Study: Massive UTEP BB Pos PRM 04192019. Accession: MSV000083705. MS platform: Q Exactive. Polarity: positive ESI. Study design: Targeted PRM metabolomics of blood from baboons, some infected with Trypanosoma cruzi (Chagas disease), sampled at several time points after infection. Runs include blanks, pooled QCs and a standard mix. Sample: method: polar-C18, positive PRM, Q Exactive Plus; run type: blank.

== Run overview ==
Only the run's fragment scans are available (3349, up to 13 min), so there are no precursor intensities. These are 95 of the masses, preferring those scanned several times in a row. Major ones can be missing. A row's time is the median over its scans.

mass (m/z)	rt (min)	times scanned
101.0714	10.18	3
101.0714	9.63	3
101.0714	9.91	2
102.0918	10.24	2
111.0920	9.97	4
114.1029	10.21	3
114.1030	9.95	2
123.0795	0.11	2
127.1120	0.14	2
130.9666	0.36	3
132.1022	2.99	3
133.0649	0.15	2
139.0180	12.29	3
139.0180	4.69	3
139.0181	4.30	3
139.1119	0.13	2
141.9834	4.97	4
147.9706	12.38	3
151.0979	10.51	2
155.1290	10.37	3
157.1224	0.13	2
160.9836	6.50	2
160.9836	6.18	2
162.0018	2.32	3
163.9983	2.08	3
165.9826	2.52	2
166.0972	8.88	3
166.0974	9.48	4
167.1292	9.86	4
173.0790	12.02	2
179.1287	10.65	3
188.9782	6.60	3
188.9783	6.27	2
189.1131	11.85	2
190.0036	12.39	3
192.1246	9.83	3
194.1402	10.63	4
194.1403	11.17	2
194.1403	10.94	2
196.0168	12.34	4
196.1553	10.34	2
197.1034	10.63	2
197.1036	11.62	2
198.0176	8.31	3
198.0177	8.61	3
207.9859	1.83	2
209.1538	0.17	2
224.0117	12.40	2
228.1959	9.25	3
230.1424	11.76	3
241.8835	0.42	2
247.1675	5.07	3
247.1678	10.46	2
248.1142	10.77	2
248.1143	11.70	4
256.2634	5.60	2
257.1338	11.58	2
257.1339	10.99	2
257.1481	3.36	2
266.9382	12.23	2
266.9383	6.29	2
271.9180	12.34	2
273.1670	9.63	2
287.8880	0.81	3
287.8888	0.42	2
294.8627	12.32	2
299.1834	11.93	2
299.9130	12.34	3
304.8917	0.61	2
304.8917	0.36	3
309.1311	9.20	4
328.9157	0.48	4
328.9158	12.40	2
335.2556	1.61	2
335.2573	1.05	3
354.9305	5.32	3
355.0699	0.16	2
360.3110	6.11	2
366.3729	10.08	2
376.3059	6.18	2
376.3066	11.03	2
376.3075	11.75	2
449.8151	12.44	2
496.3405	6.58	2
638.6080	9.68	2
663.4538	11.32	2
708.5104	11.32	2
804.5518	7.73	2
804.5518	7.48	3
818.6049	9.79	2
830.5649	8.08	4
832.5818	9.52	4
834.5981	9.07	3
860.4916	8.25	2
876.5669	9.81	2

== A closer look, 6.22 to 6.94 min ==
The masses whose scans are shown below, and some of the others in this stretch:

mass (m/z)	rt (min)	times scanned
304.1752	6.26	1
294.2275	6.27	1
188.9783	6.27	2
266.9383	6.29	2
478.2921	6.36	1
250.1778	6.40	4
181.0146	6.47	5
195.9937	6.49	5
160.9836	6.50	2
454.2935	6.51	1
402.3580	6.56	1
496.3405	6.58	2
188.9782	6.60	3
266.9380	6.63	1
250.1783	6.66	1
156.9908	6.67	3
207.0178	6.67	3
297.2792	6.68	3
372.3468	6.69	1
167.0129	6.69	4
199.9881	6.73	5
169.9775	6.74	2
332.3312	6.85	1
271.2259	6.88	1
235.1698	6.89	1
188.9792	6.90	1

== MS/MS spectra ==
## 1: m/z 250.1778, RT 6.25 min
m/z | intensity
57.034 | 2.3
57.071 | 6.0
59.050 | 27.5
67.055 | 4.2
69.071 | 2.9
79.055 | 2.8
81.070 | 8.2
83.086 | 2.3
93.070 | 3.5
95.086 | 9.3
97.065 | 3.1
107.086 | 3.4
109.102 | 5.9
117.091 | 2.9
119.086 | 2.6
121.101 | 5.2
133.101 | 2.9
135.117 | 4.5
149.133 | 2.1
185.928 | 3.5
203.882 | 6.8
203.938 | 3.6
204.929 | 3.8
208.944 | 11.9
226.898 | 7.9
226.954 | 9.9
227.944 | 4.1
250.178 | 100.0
Ion C13H25NNaO2+, likely [M+Na]+ of C13H25NO2; structure open. This ion alone may not settle the call.
Fragment ions: 57.034 = C3H5O+; 57.071 = C4H9+; 59.050 = C3H7O+; 67.055 = C5H7+; 69.071 = C5H9+; 79.055 = C6H7+; 81.070 = C6H9+; 83.086 = C6H11+; 93.070 = C7H9+; 95.086 = C7H11+; 97.065 = C6H9O+; 107.086 = C8H11+; 109.102 = C8H13+; 117.091 = C6H13O2+; 119.086 = C9H11+; 121.101 = C9H13+; 133.101 = C10H13+; 135.117 = C10H15+; 149.133 = C11H17+; 250.178 = precursor

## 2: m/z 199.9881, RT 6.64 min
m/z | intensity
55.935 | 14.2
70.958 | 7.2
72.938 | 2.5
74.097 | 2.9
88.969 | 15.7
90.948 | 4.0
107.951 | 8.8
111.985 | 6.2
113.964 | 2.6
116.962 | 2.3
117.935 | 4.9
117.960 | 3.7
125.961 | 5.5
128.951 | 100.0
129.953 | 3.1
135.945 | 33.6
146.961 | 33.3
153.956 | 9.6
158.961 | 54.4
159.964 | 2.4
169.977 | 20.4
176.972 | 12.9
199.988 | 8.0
Reads as inorganic or metal-containing ion.

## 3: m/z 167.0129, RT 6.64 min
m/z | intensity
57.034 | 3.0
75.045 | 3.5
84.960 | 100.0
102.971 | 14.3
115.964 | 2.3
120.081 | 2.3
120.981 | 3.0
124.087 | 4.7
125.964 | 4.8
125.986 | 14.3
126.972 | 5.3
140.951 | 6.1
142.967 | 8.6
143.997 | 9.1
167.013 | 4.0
Reads as inorganic or metal-containing ion.

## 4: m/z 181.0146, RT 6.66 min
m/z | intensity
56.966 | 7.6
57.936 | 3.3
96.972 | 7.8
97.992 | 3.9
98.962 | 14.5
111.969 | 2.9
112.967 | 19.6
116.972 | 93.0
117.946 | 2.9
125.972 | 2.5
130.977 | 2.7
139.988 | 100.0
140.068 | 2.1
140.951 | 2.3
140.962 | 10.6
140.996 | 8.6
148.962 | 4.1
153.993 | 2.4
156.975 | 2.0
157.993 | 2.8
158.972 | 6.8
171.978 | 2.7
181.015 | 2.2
Reads as inorganic or metal-containing ion.

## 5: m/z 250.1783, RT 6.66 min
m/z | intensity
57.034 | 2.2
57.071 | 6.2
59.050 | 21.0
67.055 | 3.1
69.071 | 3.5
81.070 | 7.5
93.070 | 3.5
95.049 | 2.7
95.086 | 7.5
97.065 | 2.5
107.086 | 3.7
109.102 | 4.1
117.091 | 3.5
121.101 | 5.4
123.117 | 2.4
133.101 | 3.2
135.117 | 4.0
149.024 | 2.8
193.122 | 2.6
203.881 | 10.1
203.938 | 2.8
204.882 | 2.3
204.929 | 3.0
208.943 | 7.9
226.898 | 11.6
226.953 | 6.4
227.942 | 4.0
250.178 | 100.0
Ion C13H25NNaO2+, likely [M+Na]+ of C13H25NO2; structure open. This ion alone may not settle the call.
Fragment ions: 57.034 = C3H5O+; 57.071 = C4H9+; 59.050 = C3H7O+; 67.055 = C5H7+; 69.071 = C5H9+; 81.070 = C6H9+; 93.070 = C7H9+; 95.049 = C6H7O+; 95.086 = C7H11+; 97.065 = C6H9O+; 107.086 = C8H11+; 109.102 = C8H13+; 117.091 = C6H13O2+; 121.101 = C9H13+; 123.117 = C9H15+; 133.101 = C10H13+; 135.117 = C10H15+; 250.178 = precursor

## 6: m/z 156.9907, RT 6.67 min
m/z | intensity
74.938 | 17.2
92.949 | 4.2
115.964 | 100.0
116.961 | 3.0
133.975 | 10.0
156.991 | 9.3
Reads as inorganic or metal-containing ion.

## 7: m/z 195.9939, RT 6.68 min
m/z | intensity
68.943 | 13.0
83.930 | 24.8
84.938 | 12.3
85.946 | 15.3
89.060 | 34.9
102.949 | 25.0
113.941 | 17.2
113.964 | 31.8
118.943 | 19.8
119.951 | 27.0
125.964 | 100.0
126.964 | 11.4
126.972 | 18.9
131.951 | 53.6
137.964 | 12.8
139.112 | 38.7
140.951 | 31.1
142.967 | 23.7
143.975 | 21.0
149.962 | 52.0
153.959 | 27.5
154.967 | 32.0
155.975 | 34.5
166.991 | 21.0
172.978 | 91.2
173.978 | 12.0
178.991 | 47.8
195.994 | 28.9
Reads as inorganic or metal-containing ion.

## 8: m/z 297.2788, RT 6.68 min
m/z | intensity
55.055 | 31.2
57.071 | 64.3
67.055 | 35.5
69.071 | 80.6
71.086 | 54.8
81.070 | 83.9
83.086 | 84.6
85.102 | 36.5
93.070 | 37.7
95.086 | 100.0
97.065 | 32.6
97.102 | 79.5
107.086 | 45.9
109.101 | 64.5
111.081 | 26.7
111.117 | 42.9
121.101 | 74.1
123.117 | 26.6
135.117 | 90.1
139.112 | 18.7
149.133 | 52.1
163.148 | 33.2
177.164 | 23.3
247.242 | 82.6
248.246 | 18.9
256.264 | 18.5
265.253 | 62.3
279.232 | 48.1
A weak lead: FA 18:1 methyl ester, C19H36O2, [M+H]+.
Fragment ions: 55.055 = C4H7+; 57.071 = C4H9+; 67.055 = C5H7+; 69.071 = C5H9+; 71.086 = C5H11+; 81.070 = C6H9+; 83.086 = C6H11+; 85.102 = C6H13+; 93.070 = C7H9+; 95.086 = C7H11+; 97.065 = C6H9O+; 97.102 = C7H13+; 107.086 = C8H11+; 109.101 = C8H13+; 111.081 = C7H11O+; 111.117 = C8H15+; 121.101 = C9H13+; 123.117 = C9H15+; 135.117 = C10H15+; 139.112 = C9H15O+; 149.133 = C11H17+; 163.148 = C12H19+; 247.242 = C18H31+; 265.253 = C18H33O+ loss of CH4O

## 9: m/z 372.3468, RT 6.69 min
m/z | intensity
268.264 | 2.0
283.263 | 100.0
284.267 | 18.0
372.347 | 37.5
Likely 2-hexadecanoyloxyethyl-(2-hydroxyethyl)-dimethylazanium, CCCCCCCCCCCCCCCC(=O)OCC[N+](C)(C)CCO or a close isomer (C22H46NO3, [M]+).
Fragment ions: 283.263 = C18H35O2+ loss of C4H11NO; 372.347 = precursor

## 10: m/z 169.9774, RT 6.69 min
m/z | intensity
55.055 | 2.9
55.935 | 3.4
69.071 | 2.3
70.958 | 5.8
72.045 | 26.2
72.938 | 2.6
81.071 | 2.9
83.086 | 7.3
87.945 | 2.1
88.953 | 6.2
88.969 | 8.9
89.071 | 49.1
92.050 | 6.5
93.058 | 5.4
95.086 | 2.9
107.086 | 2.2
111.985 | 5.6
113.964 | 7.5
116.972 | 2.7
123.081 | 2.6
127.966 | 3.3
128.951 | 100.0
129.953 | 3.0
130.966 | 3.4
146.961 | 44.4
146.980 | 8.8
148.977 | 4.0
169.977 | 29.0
Reads as inorganic or metal-containing ion.

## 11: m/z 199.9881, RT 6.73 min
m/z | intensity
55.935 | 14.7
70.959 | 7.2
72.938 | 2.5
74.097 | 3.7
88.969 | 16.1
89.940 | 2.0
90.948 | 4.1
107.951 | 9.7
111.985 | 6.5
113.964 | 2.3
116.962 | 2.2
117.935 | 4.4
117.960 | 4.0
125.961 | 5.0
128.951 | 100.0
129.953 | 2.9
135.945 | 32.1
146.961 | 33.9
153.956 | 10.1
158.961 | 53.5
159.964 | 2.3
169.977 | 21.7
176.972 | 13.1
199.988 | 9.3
Reads as inorganic or metal-containing ion.

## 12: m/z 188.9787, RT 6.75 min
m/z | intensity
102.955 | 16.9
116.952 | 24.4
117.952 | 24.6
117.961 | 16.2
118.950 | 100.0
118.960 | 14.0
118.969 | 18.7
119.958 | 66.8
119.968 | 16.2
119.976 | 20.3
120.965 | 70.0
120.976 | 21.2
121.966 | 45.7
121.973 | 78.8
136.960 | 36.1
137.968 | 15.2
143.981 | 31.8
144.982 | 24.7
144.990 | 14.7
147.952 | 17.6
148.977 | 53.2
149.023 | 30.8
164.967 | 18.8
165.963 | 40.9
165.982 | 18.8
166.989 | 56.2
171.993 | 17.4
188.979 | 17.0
Reads as inorganic or metal-containing ion.

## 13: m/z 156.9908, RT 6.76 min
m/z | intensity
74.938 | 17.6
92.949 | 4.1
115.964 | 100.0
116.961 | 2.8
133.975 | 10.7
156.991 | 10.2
Reads as inorganic or metal-containing ion.

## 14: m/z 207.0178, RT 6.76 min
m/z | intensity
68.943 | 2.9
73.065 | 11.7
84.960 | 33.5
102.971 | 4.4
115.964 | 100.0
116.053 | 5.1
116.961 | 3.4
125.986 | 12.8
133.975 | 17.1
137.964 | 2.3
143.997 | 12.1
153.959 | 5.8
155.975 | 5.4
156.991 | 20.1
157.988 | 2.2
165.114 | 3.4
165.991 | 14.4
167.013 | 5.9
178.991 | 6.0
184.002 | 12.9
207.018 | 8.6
Reads as inorganic or metal-containing ion. A better scan would help confirm this.

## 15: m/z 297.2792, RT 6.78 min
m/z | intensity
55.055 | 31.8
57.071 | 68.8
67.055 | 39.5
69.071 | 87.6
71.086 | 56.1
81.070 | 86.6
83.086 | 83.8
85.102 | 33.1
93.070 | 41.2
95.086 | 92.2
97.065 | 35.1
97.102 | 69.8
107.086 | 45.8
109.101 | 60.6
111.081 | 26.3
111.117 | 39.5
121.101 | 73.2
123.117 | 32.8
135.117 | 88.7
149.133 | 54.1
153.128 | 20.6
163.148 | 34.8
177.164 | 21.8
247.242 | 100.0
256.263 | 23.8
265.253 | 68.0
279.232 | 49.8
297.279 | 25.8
A weak lead: FA 18:1 methyl ester, C19H36O2, [M+H]+.
Fragment ions: 55.055 = C4H7+; 57.071 = C4H9+; 67.055 = C5H7+; 69.071 = C5H9+; 71.086 = C5H11+; 81.070 = C6H9+; 83.086 = C6H11+; 85.102 = C6H13+; 93.070 = C7H9+; 95.086 = C7H11+; 97.065 = C6H9O+; 97.102 = C7H13+; 107.086 = C8H11+; 109.101 = C8H13+; 111.081 = C7H11O+; 111.117 = C8H15+; 121.101 = C9H13+; 123.117 = C9H15+; 135.117 = C10H15+; 149.133 = C11H17+; 153.128 = C10H17O+; 163.148 = C12H19+; 247.242 = C18H31+; 265.253 = C18H33O+ loss of CH4O; 297.279 = precursor

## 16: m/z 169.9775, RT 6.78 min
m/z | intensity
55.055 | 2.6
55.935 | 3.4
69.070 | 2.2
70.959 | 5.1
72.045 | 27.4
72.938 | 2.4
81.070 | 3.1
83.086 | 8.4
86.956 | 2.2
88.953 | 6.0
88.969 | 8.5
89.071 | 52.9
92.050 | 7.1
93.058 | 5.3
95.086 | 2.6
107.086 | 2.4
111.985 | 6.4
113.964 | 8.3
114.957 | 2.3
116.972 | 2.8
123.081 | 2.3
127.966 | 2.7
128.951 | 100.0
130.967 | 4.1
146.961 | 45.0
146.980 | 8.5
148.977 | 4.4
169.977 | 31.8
Reads as inorganic or metal-containing ion.

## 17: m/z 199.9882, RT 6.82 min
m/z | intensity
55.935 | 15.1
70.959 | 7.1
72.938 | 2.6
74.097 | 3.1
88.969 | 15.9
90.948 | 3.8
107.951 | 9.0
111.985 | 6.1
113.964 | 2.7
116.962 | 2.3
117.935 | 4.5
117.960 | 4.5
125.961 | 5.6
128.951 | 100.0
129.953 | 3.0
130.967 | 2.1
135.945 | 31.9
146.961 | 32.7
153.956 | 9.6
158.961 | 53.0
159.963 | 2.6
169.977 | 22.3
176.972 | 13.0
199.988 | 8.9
Reads as inorganic or metal-containing ion.

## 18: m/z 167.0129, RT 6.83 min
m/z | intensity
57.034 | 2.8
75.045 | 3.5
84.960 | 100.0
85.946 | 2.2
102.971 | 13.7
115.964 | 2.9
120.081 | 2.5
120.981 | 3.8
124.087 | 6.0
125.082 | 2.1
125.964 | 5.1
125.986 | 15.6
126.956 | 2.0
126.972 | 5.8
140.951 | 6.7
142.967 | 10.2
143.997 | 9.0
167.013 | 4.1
Reads as inorganic or metal-containing ion.

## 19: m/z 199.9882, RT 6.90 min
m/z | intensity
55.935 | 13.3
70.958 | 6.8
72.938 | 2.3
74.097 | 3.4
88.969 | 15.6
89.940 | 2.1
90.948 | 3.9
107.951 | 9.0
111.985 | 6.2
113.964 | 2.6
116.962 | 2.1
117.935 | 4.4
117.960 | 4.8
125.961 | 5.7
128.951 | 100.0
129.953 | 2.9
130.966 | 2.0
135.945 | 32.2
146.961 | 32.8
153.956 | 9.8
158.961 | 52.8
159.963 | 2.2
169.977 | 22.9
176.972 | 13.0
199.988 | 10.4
Reads as inorganic or metal-containing ion.

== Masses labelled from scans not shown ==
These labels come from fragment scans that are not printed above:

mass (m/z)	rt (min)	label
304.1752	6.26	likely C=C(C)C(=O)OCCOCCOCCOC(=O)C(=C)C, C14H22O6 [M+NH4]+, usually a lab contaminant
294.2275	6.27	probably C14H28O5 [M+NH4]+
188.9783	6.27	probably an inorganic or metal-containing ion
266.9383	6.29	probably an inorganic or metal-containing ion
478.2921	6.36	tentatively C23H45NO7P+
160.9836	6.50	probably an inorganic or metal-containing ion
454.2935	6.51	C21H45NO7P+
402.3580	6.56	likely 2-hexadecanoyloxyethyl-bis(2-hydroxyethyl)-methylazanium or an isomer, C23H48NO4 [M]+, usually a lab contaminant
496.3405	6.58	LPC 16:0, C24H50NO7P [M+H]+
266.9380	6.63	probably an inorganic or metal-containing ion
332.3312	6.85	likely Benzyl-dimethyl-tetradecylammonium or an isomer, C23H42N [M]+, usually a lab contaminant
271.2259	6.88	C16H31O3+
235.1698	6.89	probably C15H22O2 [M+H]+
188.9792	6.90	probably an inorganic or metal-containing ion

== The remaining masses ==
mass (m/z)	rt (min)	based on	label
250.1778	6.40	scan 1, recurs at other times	probably C13H25NO2 [M+Na]+ (perhaps background, or a peak's tail)
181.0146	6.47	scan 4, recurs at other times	probably an inorganic or metal-containing ion (perhaps background, or a peak's tail)
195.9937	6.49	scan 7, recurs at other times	probably an inorganic or metal-containing ion (perhaps background, or a peak's tail)
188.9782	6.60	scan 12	probably an inorganic or metal-containing ion
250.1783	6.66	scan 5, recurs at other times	probably C13H25NO2 [M+Na]+ (perhaps background, or a peak's tail)
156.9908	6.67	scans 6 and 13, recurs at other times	probably an inorganic or metal-containing ion (perhaps background, or a peak's tail)
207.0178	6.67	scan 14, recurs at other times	probably an inorganic or metal-containing ion (perhaps background, or a peak's tail)
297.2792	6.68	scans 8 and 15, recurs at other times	tentatively FA 18:1 methyl ester, C19H36O2 [M+H]+ (perhaps background, or a peak's tail)
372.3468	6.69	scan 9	likely 2-hexadecanoyloxyethyl-(2-hydroxyethyl)-dimethylazanium or an isomer, C22H46NO3 [M]+
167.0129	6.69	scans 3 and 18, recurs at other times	probably an inorganic or metal-containing ion (perhaps background, or a peak's tail)
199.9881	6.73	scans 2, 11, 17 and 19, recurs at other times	probably an inorganic or metal-containing ion (perhaps background, or a peak's tail)
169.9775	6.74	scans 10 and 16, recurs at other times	probably an inorganic or metal-containing ion (perhaps background, or a peak's tail)